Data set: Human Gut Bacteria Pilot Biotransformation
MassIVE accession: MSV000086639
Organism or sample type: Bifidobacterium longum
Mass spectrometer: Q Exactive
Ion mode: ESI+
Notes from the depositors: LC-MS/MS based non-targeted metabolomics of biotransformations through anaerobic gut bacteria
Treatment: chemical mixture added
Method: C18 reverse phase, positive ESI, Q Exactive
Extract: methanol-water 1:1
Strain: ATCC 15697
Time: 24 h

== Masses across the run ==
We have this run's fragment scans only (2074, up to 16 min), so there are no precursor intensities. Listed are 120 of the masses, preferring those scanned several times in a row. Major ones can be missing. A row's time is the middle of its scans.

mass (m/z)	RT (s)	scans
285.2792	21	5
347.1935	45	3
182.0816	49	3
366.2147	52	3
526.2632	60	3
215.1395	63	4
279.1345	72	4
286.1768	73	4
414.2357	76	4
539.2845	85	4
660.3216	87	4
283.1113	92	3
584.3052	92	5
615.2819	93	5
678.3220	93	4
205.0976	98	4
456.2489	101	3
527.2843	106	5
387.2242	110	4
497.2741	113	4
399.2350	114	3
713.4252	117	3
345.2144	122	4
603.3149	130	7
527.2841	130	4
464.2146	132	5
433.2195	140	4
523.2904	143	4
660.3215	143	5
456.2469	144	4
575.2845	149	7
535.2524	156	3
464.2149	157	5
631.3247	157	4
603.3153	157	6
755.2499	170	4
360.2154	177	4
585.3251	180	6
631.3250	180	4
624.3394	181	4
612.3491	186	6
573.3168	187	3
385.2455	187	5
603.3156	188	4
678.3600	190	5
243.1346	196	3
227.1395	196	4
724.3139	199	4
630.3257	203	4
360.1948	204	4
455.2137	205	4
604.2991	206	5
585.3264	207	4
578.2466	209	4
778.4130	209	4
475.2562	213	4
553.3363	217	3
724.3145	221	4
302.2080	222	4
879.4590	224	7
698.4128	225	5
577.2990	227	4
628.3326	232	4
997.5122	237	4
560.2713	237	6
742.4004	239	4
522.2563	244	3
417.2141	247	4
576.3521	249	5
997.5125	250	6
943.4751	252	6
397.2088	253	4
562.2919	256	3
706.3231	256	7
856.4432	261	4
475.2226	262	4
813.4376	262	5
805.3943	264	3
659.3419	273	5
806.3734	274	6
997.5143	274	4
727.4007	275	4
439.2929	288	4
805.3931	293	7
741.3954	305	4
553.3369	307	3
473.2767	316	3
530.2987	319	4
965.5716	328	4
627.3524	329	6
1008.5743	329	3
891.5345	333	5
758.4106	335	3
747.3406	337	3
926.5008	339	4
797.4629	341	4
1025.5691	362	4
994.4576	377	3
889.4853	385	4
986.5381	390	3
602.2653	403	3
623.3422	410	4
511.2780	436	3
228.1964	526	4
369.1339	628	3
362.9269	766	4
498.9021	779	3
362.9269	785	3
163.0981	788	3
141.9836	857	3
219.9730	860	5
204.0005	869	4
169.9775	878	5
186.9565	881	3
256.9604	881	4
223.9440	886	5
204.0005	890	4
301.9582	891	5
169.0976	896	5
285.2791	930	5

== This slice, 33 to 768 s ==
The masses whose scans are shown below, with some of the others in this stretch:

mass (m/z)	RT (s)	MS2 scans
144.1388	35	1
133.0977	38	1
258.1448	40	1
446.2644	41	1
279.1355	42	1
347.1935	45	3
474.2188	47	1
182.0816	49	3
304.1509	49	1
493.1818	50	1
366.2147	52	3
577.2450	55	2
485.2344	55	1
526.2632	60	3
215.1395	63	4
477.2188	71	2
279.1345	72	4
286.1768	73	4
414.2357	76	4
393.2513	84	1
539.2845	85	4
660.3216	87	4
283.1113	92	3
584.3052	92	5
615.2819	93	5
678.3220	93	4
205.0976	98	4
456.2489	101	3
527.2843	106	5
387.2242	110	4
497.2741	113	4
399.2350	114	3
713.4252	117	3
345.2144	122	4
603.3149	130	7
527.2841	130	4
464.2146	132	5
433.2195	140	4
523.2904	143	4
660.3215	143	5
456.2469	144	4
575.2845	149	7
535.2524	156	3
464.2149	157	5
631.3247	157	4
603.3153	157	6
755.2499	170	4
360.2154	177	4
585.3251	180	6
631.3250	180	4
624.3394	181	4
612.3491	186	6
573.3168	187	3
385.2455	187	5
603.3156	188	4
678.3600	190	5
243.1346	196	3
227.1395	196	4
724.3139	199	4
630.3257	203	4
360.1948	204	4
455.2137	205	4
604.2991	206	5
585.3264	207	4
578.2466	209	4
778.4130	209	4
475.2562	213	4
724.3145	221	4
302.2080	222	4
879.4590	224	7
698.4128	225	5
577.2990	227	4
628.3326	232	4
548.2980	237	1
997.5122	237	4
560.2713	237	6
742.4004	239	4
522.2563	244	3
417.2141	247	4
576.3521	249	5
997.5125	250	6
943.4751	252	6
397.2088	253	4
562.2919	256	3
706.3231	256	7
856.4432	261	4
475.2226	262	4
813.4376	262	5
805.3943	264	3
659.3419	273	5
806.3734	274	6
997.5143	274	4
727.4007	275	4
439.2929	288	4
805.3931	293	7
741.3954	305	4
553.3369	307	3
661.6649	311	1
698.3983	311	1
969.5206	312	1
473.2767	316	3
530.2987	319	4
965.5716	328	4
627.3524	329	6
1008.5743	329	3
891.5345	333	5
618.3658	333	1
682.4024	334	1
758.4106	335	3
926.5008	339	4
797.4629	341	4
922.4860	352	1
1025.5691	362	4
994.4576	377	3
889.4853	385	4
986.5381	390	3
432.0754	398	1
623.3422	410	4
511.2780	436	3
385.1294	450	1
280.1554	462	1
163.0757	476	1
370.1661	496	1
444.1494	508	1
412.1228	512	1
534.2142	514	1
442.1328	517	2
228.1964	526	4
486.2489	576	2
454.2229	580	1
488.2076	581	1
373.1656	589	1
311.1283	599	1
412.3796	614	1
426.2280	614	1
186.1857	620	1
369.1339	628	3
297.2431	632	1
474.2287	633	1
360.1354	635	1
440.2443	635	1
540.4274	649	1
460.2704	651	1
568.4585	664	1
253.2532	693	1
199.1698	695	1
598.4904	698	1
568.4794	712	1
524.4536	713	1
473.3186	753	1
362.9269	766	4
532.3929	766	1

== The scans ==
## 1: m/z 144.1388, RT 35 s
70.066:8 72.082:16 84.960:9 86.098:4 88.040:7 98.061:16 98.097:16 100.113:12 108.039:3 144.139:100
Ion C8H18NO+, likely [M+H]+ of C8H17NO; structure open.
Fragment ions:
70.066: C4H8N+ (loss of C4H10O)
72.082: C4H10N+ (loss of C4H8O)
86.098: C5H12N+ (loss of C3H6O)
98.097: C6H12N+ (loss of C2H6O)
100.113: C6H14N+ (loss of C2H4O)
144.139: C8H18NO+ (precursor)

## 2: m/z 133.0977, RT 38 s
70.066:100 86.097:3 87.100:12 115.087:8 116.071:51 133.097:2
Likely Ornithine, NCCCC(N)C(=O)O (C5H12N2O2, [M+H]+). Likely class: Carboxylic acids and derivatives.
Possible structures for C5H12N2O2 [M+H]+ (probability):
Ornithine, NCCCC(N)C(=O)O 0.83
none of these 0.17
Fragment ions:
70.066: C4H8N+ (loss of CH5NO2)
115.087: C5H11N2O+ (loss of H2O)
116.071: C5H10NO2+ (loss of NH3)
133.097: C5H13N2O2+ (precursor)

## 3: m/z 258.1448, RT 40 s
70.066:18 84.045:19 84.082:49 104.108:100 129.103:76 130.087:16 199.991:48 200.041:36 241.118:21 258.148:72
Neutral losses: NH3 to 241.118, C5H7NO3 to 129.103. Formula candidates: C11H20N3O4+ 0.83. Top candidate: [M+H]+ of C11H19N3O4. Under C11H20N3O4+: assigned ions: 130.087 C6H12NO2+, 129.103 C6H13N2O+, 104.108 C5H14NO+, 84.082 C5H10N+, 84.045 C4H6NO+, 70.066 C4H8N+.

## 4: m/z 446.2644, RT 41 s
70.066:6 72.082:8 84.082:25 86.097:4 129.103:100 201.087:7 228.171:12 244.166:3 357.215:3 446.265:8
Low-mass fragments fit 129.103 C6H13N2O+, 84.082 C5H10N+. Often a marker: 84.082 (lysine or pipecolate immonium); isomers are possible.

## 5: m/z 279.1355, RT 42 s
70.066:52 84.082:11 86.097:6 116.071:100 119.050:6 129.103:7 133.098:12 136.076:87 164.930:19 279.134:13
Likely tyrosyl-proline, NC(Cc1ccc(O)cc1)C(=O)N1CCCC1C(=O)O or a close isomer (C14H18N2O4, [M+H]+).
Fragment ions:
70.066: C4H8N+
84.082: C5H10N+ (loss of C9H9NO4)
86.097: C5H12N+ (loss of C9H7NO4)
116.071: C5H10NO2+ (loss of C9H9NO2)
119.050: C8H7O+ (loss of C6H12N2O3)
129.103: C6H13N2O+ (loss of C8H6O3)
133.098: C5H13N2O2+ (loss of C9H6O2)
136.076: C8H10NO+ (loss of C6H9NO3)
279.134: C14H19N2O4+ (precursor)

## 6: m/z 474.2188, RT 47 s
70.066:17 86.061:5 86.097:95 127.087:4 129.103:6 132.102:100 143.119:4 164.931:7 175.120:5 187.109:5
Low-mass fragments fit 132.102 C6H14NO2+, 129.103 C6H13N2O+, 86.097 C5H12N+. Often a marker: 86.097 (leucine or isoleucine immonium); isomers are possible.

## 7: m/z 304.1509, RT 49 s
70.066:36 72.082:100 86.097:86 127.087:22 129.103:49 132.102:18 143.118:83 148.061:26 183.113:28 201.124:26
[M+H]+ of C12H21N3O6; a weak lead is Val-Gly-Glu, CC(C)C(N)C(=O)NCC(=O)NC(CCC(=O)O)C(=O)O or something close to it.
Possible structures for C12H21N3O6 [M+H]+ (probability):
Val-Gly-Glu, CC(C)C(N)C(=O)NCC(=O)NC(CCC(=O)O)C(=O)O 0.43
Gly-Val-Glu, CC(C)C(NC(=O)CN)C(=O)NC(CCC(=O)O)C(=O)O 0.03
none of these 0.54
Fragment ions:
70.066: C4H8N+
72.082: C4H10N+
86.097: C5H12N+
127.087: C6H11N2O+ (loss of C6H11NO5)
129.103: C6H13N2O+ (loss of C6H9NO5)
132.102: C6H14NO2+ (loss of C6H8N2O4)
143.118: C7H15N2O+ (loss of C5H7NO5)
148.061: C5H10NO4+ (loss of C7H12N2O2)
183.113: C9H15N2O2+ (loss of C3H7NO4)
201.124: C9H17N2O3+ (loss of C3H5NO3)

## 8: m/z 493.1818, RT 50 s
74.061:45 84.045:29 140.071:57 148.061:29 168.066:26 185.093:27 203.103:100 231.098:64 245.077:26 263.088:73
Low-mass fragments fit 168.066 C8H10NO3+, 148.061 C5H10NO4+, 140.071 C7H10NO2+, 84.045 C4H6NO+. Often a marker: 84.045 (glutamate or glutamine fragment); isomers are possible.

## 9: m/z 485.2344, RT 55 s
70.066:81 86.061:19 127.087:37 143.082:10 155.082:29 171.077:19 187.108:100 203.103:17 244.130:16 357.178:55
Ion formula probably C18H34N6NaO8+. This ion alone may not settle the call.
Fragment ions:
70.066: C4H8N+
86.061: C4H8NO+
127.087: C6H11N2O+
143.082: C6H11N2O2+
155.082: C7H11N2O2+
171.077: C7H11N2O3+
187.108: C8H15N2O3+
244.130: C10H18N3O4+
357.178: C15H25N4O6+ (loss of C3H9N2NaO2)

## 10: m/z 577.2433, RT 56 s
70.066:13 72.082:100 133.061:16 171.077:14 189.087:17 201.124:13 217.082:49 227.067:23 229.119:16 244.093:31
Low-mass fragments fit 171.077 C7H11N2O3+.

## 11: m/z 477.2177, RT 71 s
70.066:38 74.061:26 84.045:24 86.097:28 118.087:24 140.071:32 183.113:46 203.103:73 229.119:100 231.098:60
Low-mass fragments fit 140.071 C7H10NO2+, 118.087 C5H12NO2+, 86.097 C5H12N+, 84.045 C4H6NO+. Often a marker: 86.097 (leucine or isoleucine immonium), 84.045 (glutamate or glutamine fragment); isomers are possible.

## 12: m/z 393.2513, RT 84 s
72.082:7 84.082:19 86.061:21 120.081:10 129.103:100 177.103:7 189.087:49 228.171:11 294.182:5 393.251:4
Likely Val-Lys-Phe, CC(C)C(N)C(=O)NC(CCCCN)C(=O)NC(Cc1ccccc1)C(=O)O or a close isomer (C20H32N4O4, [M+H]+). Likely class: Polypeptides.
Fragment ions:
72.082: C4H10N+
84.082: C5H10N+
86.061: C4H8NO+
120.081: C8H10N+
129.103: C6H13N2O+
177.103: C10H13N2O+
189.087: C7H13N2O4+
228.171: C11H22N3O2+ (loss of C9H11NO2)
294.182: C15H24N3O3+ (loss of C5H9NO)
393.251: C20H33N4O4+ (precursor)

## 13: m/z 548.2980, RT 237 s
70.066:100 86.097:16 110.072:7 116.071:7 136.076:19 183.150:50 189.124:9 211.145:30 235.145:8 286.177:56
Low-mass fragments fit 136.076 C8H10NO+, 116.071 C5H10NO2+, 110.072 C5H8N3+, 86.097 C5H12N+. Often a marker: 136.076 (tyrosine immonium), 86.097 (leucine or isoleucine immonium); isomers are possible.

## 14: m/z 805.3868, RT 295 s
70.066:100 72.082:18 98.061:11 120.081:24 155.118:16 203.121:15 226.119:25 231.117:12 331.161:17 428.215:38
Low-mass fragments fit 155.118 C8H15N2O+, 120.081 C8H10N+, 98.061 C5H8NO+. Often a marker: 120.081 (phenylalanine immonium); isomers are possible.

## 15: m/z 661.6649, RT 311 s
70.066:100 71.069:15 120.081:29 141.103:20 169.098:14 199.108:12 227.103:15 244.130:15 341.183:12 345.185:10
Low-mass fragments fit 169.098 C8H13N2O2+, 141.103 C7H13N2O+, 120.081 C8H10N+. Often a marker: 120.081 (phenylalanine immonium); isomers are possible.

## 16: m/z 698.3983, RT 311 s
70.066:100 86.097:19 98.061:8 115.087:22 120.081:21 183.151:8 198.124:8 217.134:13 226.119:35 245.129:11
Low-mass fragments fit 120.081 C8H10N+, 115.087 C5H11N2O+, 98.061 C5H8NO+, 86.097 C5H12N+. Often a marker: 120.081 (phenylalanine immonium), 86.097 (leucine or isoleucine immonium); isomers are possible.

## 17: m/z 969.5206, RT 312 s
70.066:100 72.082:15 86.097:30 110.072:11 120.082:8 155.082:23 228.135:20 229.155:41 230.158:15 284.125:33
Ion formula probably C45H69N12O12+.
Fragment ions:
70.066: C4H8N+
72.082: C4H10N+
86.097: C5H12N+
110.072: C5H8N3+
120.082: C8H10N+
155.082: C7H11N2O2+
228.135: C10H18N3O3+
229.155: C11H21N2O3+
284.125: C12H18N3O5+

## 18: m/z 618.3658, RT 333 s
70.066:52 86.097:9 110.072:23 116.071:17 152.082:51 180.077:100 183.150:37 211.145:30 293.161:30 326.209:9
Low-mass fragments fit 152.082 C7H10N3O+, 116.071 C5H10NO2+, 110.072 C5H8N3+, 86.097 C5H12N+. Often a marker: 110.072 (histidine immonium); isomers are possible.

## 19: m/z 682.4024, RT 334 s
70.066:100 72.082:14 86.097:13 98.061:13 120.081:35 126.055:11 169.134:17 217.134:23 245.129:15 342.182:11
Low-mass fragments fit 169.134 C9H17N2O+, 126.055 C6H8NO2+, 120.081 C8H10N+, 98.061 C5H8NO+, 86.097 C5H12N+. Often a marker: 120.081 (phenylalanine immonium); isomers are possible.

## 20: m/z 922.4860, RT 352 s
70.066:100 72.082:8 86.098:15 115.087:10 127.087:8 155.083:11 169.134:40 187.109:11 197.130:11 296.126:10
Low-mass fragments fit 169.134 C9H17N2O+, 127.087 C6H11N2O+, 115.087 C5H11N2O+.

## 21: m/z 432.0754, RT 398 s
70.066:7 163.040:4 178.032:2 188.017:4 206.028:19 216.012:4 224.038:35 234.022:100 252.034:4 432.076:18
Formula candidates: C20H18NO8S+ 0.36; C12H22N3O10S2+ 0.09.

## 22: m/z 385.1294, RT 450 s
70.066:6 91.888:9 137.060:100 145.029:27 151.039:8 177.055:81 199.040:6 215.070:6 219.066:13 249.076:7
The ion is C21H21O7+.
Fragment ions:
137.060: C8H9O2+
145.029: C9H5O2+
151.039: C8H7O3+
177.055: C10H9O3+
199.040: C12H7O3+ (loss of C9H14O4)
219.066: C12H11O4+ (loss of C9H10O3)
249.076: C13H13O5+ (loss of C8H8O2)

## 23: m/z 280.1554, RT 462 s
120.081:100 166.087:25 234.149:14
The ion is C15H22NO4+.
Fragment ions:
120.081: C8H10N+ (loss of C7H12O4)
166.087: C9H12NO2+ (loss of C6H10O2)
234.149: C14H20NO2+ (loss of CH2O2)

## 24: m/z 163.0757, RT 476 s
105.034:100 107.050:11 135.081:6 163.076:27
The ion is C10H11O2+. Possibly formed in the source.
Fragment ions:
105.034: C7H5O+ (loss of C3H6O)
107.050: C7H7O+ (loss of C3H4O)
135.081: C9H11O+ (loss of CO)
163.076: C10H11O2+ (precursor)

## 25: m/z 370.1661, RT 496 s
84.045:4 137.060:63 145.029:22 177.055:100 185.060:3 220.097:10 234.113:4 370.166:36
The ion is C21H24NO5+.
Fragment ions:
137.060: C8H9O2+
145.029: C9H5O2+
177.055: C10H9O3+ (loss of C11H15NO2)
220.097: C12H14NO3+ (loss of C9H10O2)
370.166: C21H24NO5+ (precursor)

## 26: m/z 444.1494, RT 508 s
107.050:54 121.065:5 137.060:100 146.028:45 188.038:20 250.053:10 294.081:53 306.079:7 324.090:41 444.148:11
Low-mass fragments fit 137.060 C8H9O2+, 121.065 C8H9O+, 107.050 C7H7O+.

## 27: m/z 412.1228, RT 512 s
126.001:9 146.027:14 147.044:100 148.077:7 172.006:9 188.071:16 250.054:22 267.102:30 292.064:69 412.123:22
Ion C22H22NO5S+, likely [M+H]+ of C22H21NO5S; structure open.
Fragment ions:
126.001: C5H4NOS+
146.027: C5H8NO2S+
147.044: C9H7O2+
148.077: C9H10NO+
172.006: C6H6NO3S+
188.071: C11H10NO2+
250.054: C12H12NO3S+ (loss of C10H10O2)
267.102: C17H15O3+ (loss of C5H7NO2S)
292.064: C14H14NO4S+ (loss of C8H8O)
412.123: C22H22NO5S+ (precursor)

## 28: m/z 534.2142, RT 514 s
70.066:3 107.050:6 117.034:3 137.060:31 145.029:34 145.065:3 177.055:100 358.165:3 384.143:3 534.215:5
Formula candidates: C30H32NO8+ 0.68; C25H37NNaO8S+ 0.13. Top candidate: [M+H]+ of C30H31NO8. Under C30H32NO8+: fragment formulas: 177.055 C10H9O3+, 145.029 C9H5O2+, 137.060 C8H9O2+, 107.050 C7H7O+.

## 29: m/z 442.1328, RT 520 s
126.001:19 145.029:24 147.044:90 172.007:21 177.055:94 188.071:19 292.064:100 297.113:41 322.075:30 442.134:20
Ion C23H24NO6S+, likely [M+H]+ of C23H23NO6S; structure open.
Fragment ions:
126.001: C5H4NOS+
145.029: C9H5O2+
147.044: C9H7O2+
172.007: C6H6NO3S+
177.055: C10H9O3+
188.071: C11H10NO2+
292.064: C14H14NO4S+ (loss of C9H10O2)
297.113: C18H17O4+ (loss of C5H7NO2S)
322.075: C15H16NO5S+ (loss of C8H8O)
442.134: C23H24NO6S+ (precursor)

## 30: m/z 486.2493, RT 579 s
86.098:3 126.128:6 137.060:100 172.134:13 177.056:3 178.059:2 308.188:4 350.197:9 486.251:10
Low-mass fragments fit 172.134 C9H18NO2+, 137.060 C8H9O2+, 126.128 C8H16N+.

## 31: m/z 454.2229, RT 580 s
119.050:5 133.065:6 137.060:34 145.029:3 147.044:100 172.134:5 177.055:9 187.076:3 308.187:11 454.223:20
Ion formula probably C26H32NO6+.
Fragment ions:
119.050: C8H7O+
133.065: C9H9O+
137.060: C8H9O2+
147.044: C9H7O2+
172.134: C9H18NO2+
177.055: C10H9O3+
308.187: C17H26NO4+ (loss of C9H6O2)
454.223: C26H32NO6+ (precursor)

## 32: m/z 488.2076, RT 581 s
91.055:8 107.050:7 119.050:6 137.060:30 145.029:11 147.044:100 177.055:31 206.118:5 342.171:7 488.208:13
The ion is C29H30NO6+.
Fragment ions:
91.055: C7H7+
107.050: C7H7O+
119.050: C8H7O+
137.060: C8H9O2+
145.029: C9H5O2+
147.044: C9H7O2+
177.055: C10H9O3+
206.118: C12H16NO2+
342.171: C20H24NO4+ (loss of C9H6O2)
488.208: C29H30NO6+ (precursor)

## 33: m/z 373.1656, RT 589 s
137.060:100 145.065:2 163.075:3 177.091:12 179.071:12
The ion is C21H25O6+.
Fragment ions:
137.060: C8H9O2+
177.091: C11H13O2+ (loss of C10H12O4)
179.071: C10H11O3+ (loss of C11H14O3)

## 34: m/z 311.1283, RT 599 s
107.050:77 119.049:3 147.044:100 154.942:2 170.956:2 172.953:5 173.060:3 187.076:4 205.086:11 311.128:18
The ion is C19H19O4+.
Fragment ions:
107.050: C7H7O+
147.044: C9H7O2+ (loss of C10H12O2)
205.086: C12H13O3+ (loss of C7H6O)
311.128: C19H19O4+ (precursor)

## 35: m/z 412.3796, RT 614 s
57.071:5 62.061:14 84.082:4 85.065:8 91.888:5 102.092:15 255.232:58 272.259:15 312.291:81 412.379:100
Ion C25H50NO3+, likely [M+H]+ of C25H49NO3; structure open.
Possible structures for C25H49NO3 [M+H]+ (probability):
CCCCCCCCCCCCCC(=O)OCCN1C(C)(C)CC(O)CC1(C)C (in silico) 0.18
none of these 0.82
Fragment ions:
57.071: C4H9+
62.061: C2H8NO+
84.082: C5H10N+
85.065: C5H9O+
102.092: C5H12NO+
255.232: C16H31O2+ (loss of C9H19NO)
272.259: C16H34NO2+ (loss of C9H16O)
312.291: C19H38NO2+ (loss of C6H12O)
412.379: C25H50NO3+ (precursor)

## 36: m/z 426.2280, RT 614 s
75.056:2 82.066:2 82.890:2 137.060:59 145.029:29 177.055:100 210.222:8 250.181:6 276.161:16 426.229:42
The ion is C25H32NO5+.
Fragment ions:
137.060: C8H9O2+
145.029: C9H5O2+
177.055: C10H9O3+
250.181: C15H24NO2+ (loss of C10H8O3)
276.161: C16H22NO3+ (loss of C9H10O2)
426.229: C25H32NO5+ (precursor)

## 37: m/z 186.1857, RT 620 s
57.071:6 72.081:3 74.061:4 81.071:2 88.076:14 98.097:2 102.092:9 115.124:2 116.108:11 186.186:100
Ion C11H24NO+, likely [M+H]+ of C11H23NO; structure open.
Fragment ions:
57.071: C4H9+ (loss of C7H15NO)
72.081: C4H10N+ (loss of C7H14O)
74.061: C3H8NO+ (loss of C8H16)
81.071: C6H9+
88.076: C4H10NO+ (loss of C7H14)
98.097: C6H12N+ (loss of C5H12O)
102.092: C5H12NO+ (loss of C6H12)
116.108: C6H14NO+ (loss of C5H10)
186.186: C11H24NO+ (precursor)

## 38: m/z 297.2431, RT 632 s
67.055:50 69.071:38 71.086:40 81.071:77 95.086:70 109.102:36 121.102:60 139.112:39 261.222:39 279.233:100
The ion is C18H33O3+. A better scan would help confirm this.
Fragment ions:
67.055: C5H7+
69.071: C5H9+
71.086: C5H11+
81.071: C6H9+
95.086: C7H11+
109.102: C8H13+ (loss of C10H20O3)
121.102: C9H13+ (loss of C9H20O3)
139.112: C9H15O+ (loss of C9H18O2)
261.222: C18H29O+ (loss of 2 H2O)
279.233: C18H31O2+ (loss of H2O)

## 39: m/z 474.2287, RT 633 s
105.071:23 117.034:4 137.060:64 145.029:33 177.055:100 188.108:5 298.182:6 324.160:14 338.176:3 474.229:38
The ion is C29H32NO5+.
Fragment ions:
105.071: C8H9+
117.034: C8H5O+
137.060: C8H9O2+
145.029: C9H5O2+
177.055: C10H9O3+
188.108: C12H14NO+
298.182: C19H24NO2+ (loss of C10H8O3)
324.160: C20H22NO3+ (loss of C9H10O2)
474.229: C29H32NO5+ (precursor)

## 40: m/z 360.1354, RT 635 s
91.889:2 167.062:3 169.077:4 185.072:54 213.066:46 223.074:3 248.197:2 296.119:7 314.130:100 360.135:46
The ion is C21H18N3O3+. Likely class: Carboxylic acids and derivatives.
Fragment ions:
169.077: C11H9N2+ (loss of C10H9NO3)
185.072: C11H9N2O+ (loss of C10H9NO2)
213.066: C12H9N2O2+ (loss of C9H9NO)
296.119: C20H14N3+ (loss of CH2O2 + H2O)
314.130: C20H16N3O+ (loss of CH2O2)
360.135: C21H18N3O3+ (precursor)

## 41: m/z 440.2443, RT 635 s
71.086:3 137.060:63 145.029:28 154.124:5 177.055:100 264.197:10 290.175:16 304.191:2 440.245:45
The ion is C26H34NO5+.
Fragment ions:
137.060: C8H9O2+
145.029: C9H5O2+
154.124: C9H16NO+
177.055: C10H9O3+
264.197: C16H26NO2+ (loss of C10H8O3)
290.175: C17H24NO3+ (loss of C9H10O2)
440.245: C26H34NO5+ (precursor)

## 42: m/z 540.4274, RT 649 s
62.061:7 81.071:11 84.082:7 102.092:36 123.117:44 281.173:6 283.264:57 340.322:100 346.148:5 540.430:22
The ion is C31H58NO6+. Likely class: Fatty Acyls.
Fragment ions:
62.061: C2H8NO+
81.071: C6H9+
84.082: C5H10N+
102.092: C5H12NO+
123.117: C9H15+
283.264: C18H35O2+
340.322: C21H42NO2+
540.430: C31H58NO6+ (precursor)

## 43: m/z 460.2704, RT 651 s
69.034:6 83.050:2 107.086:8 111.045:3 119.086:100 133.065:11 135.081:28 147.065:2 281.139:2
Formula candidates: C26H38NO6+ 0.88. Under C26H38NO6+: fragment formulas: 135.081 C9H11O+, 133.065 C9H9O+, 119.086 C9H11+, 107.086 C8H11+, 69.034 C4H5O+. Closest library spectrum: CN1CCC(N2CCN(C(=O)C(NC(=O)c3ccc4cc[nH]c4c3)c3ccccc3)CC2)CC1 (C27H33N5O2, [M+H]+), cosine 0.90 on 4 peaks; too weak to name it.

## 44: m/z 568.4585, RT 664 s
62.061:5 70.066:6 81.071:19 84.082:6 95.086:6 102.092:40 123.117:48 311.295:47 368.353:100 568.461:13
Ion C33H62NO6+, likely [M+H]+ of C33H61NO6; structure open. Likely class: Fatty Acyls.
Possible structures for C33H61NO6 [M+H]+ (probability):
CCCCCCCCCCCCCCCCCC(=O)OCCN1C(C)(C)CC(OC(=O)CCC(=O)O)CC1(C)C (in silico) 0.22
none of these 0.78
Fragment ions:
62.061: C2H8NO+
70.066: C4H8N+
81.071: C6H9+
84.082: C5H10N+
95.086: C7H11+
102.092: C5H12NO+
123.117: C9H15+
311.295: C20H39O2+
368.353: C23H46NO2+
568.461: C33H62NO6+ (precursor)

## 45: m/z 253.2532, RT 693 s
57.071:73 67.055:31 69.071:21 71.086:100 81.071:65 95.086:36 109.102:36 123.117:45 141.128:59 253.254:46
The ion is C17H33O+.
Fragment ions:
57.071: C4H9+ (loss of C13H24O)
67.055: C5H7+ (loss of C12H26O)
69.071: C5H9+ (loss of C12H24O)
71.086: C5H11+ (loss of C12H22O)
81.071: C6H9+ (loss of C11H24O)
95.086: C7H11+ (loss of C10H22O)
109.102: C8H13+ (loss of C9H20O)
123.117: C9H15+ (loss of C8H18O)
141.128: C9H17O+ (loss of C8H16)
253.254: C17H33O+ (precursor)

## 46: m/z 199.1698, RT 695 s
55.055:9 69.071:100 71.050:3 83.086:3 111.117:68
The ion is C12H23O2+.
Possible structures for C12H24O3 [M+H-H2O]+ (probability):
CC(C)C(=O)OCC(C)(C)C(O)C(C)C 0.16
none of these 0.84
Fragment ions:
55.055: C4H7+ (loss of C8H16O2)
69.071: C5H9+ (loss of C7H14O2)
111.117: C8H15+ (loss of C4H8O2)

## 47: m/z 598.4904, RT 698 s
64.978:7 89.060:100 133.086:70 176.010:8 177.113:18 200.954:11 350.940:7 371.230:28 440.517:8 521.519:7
Ion C31H68NO9+, likely [M+NH4]+ of C31H64O9; structure open.
Possible structures for C31H64O9 [M+NH4]+ (probability):
CCCCCCCCCCCCCCCOCCOCCOCCOCCOCCOCCOCCOCCO 0.26
CCCCCCCCCCCCCC(C)OCCOCCOCCOCCOCCOCCOCCOCCO (in silico) 0.05
CC(C)CCCC(C)CCCC(C)CCOCCOCCOCCOCCOCCOCCOCCOCCO 0.04
none of these 0.65
Fragment ions:
371.230: C16H35O9+

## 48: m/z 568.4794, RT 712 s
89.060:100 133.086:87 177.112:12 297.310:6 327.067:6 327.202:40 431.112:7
Ion C30H66NO8+, likely [M+NH4]+ of C30H62O8; structure open.
Possible structures for C30H62O8 [M+NH4]+ (probability):
CCCCCCCCCCCCCCCCOCCOCCOCCOCCOCCOCCOCCO 0.43
CCCCCCCCC(CCCCCC)COCCOCCOCCOCCOCCOCCOCCO 0.04
none of these 0.53
Fragment ions:
327.202: C14H31O8+

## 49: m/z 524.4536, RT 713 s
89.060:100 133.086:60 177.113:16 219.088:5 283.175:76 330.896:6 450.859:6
Ion C28H62NO7+, likely [M+NH4]+ of C28H58O7; structure open.
Possible structures for C28H58O7 [M+NH4]+ (probability):
CCCCCCCCCCCCCCCCOCCOCCOCCOCCOCCOCCO 0.45
CCCCCCCCCCCCCCC(C)OCCOCCOCCOCCOCCOCCO (in silico) 0.04
none of these 0.51
Fragment ions:
283.175: C12H27O7+

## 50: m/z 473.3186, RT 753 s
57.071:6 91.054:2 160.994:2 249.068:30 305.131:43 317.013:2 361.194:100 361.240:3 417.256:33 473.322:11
Ion C29H46O3P+, likely [M+H]+ of C29H45O3P; structure open.
Possible structures for C29H45O3P [M+H]+ (probability):
CC(C)(C)c1ccc(OP(C)(=O)Oc2ccc(C(C)(C)C)cc2C(C)(C)C)c(C(C)(C)C)c1 0.25
bis(2,4-ditert-butylphenyl) methyl phosphite, COP(Oc1ccc(C(C)(C)C)cc1C(C)(C)C)Oc1ccc(C(C)(C)C)cc1C(C)(C)C 0.14
Cc1cc(C(C)(C)C)c(OP(O)Oc2ccc(C(C)(C)C)cc2C(C)(C)C)c(C(C)(C)C)c1 0.11
none of these 0.50
Fragment ions:
57.071: C4H9+
249.068: C13H14O3P+
305.131: C17H22O3P+ (loss of C12H24)
361.194: C21H30O3P+ (loss of C8H16)
417.256: C25H38O3P+ (loss of C4H8)
473.322: C29H46O3P+ (precursor)

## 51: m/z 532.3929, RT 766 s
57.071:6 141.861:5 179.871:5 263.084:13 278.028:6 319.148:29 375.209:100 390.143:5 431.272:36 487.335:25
The ion is C32H55NO3P+. Likely class: Benzene and substituted derivatives.
Fragment ions:
57.071: C4H9+
263.084: C14H16O3P+
319.148: C18H24O3P+
375.209: C22H32O3P+ (loss of C10H23N)
431.272: C26H40O3P+ (loss of C6H15N)
487.335: C30H48O3P+ (loss of C2H7N)

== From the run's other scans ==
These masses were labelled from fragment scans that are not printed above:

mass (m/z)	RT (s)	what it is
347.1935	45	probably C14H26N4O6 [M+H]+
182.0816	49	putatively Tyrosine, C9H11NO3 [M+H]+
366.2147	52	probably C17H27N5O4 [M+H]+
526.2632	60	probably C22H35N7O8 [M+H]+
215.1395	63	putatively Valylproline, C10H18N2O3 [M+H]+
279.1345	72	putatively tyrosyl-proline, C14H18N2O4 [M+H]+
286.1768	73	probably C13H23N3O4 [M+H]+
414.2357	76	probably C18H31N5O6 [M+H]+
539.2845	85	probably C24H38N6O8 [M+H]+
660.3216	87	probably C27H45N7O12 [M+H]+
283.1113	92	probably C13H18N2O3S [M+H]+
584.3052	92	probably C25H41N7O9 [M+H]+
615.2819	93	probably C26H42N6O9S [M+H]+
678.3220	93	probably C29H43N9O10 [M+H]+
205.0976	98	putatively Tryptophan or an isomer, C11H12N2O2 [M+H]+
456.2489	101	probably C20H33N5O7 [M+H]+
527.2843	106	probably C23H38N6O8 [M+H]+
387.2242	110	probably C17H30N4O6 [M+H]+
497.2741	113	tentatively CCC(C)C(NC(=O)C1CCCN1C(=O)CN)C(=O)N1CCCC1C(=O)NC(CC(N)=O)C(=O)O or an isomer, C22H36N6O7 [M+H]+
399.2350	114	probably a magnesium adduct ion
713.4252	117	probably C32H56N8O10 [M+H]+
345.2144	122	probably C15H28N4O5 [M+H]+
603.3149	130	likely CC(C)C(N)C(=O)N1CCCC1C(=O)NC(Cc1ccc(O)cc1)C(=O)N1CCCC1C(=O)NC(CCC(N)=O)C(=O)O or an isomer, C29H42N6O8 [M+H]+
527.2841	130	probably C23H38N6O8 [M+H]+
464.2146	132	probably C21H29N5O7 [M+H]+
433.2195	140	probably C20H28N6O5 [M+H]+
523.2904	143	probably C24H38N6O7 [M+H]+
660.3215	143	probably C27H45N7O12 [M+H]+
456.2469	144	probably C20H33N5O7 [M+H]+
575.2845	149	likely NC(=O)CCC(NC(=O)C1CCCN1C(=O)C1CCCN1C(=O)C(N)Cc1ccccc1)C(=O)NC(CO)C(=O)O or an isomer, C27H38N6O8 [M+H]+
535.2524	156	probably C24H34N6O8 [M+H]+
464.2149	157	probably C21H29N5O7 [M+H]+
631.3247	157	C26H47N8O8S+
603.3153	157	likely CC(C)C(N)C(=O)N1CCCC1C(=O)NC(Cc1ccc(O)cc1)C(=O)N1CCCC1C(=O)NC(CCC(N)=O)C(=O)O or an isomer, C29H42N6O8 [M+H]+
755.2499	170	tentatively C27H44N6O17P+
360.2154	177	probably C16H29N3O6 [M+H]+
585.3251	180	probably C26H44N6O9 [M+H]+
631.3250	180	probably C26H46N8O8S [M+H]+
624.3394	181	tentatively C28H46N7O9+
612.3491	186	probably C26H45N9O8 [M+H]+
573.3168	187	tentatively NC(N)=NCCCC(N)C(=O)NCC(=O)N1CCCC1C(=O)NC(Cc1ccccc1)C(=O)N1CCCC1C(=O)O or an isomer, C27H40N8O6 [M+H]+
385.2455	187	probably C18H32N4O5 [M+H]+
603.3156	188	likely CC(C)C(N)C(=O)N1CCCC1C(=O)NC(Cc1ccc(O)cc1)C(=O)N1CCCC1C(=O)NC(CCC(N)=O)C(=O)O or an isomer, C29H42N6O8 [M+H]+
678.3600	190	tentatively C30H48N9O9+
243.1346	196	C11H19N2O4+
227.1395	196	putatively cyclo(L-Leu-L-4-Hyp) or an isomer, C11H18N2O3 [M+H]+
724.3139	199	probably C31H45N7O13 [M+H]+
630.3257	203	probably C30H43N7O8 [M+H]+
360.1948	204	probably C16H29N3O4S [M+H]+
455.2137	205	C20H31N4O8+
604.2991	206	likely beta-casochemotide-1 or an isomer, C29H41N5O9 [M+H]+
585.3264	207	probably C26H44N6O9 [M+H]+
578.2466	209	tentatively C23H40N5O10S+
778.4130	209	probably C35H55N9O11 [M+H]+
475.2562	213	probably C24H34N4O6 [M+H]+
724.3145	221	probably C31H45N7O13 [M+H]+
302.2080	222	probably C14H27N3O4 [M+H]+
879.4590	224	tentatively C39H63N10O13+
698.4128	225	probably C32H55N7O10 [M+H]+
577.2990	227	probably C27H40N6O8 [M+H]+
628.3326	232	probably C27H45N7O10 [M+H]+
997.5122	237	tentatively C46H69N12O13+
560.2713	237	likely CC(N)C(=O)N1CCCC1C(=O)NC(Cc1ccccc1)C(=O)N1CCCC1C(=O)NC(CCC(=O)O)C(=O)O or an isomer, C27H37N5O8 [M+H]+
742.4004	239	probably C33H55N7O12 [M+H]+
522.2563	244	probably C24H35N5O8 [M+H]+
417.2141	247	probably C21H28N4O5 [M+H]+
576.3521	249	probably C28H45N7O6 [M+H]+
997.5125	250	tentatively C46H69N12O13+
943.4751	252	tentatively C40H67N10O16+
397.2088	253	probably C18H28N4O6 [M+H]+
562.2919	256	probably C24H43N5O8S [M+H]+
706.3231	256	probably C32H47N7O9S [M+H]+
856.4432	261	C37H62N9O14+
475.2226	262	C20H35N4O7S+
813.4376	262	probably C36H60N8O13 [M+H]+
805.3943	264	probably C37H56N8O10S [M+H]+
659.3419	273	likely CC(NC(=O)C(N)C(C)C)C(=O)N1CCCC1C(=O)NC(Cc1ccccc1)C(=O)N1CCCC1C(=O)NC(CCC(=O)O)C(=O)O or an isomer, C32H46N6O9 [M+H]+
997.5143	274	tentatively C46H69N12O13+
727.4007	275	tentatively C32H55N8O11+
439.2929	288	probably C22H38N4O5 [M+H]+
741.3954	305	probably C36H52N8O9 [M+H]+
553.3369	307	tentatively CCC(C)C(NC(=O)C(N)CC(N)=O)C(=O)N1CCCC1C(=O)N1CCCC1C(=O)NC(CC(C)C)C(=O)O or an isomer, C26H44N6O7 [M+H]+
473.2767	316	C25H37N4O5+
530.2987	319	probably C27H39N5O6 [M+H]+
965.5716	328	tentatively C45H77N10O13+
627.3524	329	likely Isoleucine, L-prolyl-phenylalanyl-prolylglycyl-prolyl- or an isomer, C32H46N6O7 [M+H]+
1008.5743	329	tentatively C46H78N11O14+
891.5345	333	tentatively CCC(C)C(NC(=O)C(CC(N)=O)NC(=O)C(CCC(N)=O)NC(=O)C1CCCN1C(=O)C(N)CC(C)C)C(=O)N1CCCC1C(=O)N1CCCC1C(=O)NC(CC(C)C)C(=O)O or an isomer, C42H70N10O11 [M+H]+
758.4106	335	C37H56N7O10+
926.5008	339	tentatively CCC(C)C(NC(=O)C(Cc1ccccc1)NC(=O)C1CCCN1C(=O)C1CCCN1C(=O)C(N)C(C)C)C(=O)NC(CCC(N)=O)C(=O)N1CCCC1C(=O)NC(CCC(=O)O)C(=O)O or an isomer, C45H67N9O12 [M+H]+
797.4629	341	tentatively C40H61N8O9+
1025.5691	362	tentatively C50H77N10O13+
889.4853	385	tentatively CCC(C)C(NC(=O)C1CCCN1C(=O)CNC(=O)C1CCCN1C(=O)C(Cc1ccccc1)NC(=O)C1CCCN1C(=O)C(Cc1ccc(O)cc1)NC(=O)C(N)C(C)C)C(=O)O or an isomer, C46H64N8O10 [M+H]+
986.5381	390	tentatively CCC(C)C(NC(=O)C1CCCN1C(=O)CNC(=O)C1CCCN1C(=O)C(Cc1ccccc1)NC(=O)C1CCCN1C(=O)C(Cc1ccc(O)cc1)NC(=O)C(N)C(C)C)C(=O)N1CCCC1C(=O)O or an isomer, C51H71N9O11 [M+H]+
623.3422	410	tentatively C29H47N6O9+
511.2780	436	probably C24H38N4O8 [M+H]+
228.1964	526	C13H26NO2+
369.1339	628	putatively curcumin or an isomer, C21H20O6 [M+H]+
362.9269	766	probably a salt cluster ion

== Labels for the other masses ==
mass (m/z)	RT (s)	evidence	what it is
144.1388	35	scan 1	probably C8H17NO [M+H]+
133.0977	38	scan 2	likely Ornithine, C5H12N2O2 [M+H]+
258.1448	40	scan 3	not assigned
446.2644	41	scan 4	not assigned
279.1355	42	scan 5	likely tyrosyl-proline or an isomer, C14H18N2O4 [M+H]+
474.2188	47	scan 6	not assigned
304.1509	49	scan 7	tentatively Val-Gly-Glu or an isomer, C12H21N3O6 [M+H]+
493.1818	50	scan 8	not assigned
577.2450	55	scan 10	not assigned
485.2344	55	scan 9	tentatively C18H34N6NaO8+
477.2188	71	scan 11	not assigned
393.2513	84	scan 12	likely Val-Lys-Phe or an isomer, C20H32N4O4 [M+H]+
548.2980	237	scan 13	not assigned
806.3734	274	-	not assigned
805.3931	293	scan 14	not assigned
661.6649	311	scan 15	not assigned
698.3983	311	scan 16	not assigned
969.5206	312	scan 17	tentatively C45H69N12O12+
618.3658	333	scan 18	not assigned
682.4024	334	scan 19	not assigned
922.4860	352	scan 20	not assigned
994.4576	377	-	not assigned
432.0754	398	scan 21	not assigned
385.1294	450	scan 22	C21H21O7+
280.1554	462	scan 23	C15H22NO4+
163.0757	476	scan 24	C10H11O2+
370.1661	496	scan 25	C21H24NO5+
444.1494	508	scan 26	not assigned
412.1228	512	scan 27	probably C22H21NO5S [M+H]+
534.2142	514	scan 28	not assigned
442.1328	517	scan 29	probably C23H23NO6S [M+H]+
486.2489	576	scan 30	not assigned
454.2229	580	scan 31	tentatively C26H32NO6+
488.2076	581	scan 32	C29H30NO6+
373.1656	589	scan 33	C21H25O6+
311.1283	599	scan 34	C19H19O4+
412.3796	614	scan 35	probably C25H49NO3 [M+H]+
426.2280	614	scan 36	C25H32NO5+
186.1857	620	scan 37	probably C11H23NO [M+H]+
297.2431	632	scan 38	probably C18H33O3+
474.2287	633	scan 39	C29H32NO5+
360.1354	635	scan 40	C21H18N3O3+
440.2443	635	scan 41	C26H34NO5+
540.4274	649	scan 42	C31H58NO6+
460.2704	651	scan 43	not assigned
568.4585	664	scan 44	probably C33H61NO6 [M+H]+
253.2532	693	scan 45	C17H33O+
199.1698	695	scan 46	C12H23O2+
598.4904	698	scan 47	probably C31H64O9 [M+NH4]+, in a PEG-type series, so probably a contaminant
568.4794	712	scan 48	probably C30H62O8 [M+NH4]+
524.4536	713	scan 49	probably C28H58O7 [M+NH4]+
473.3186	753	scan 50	probably C29H45O3P [M+H]+
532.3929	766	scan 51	C32H55NO3P+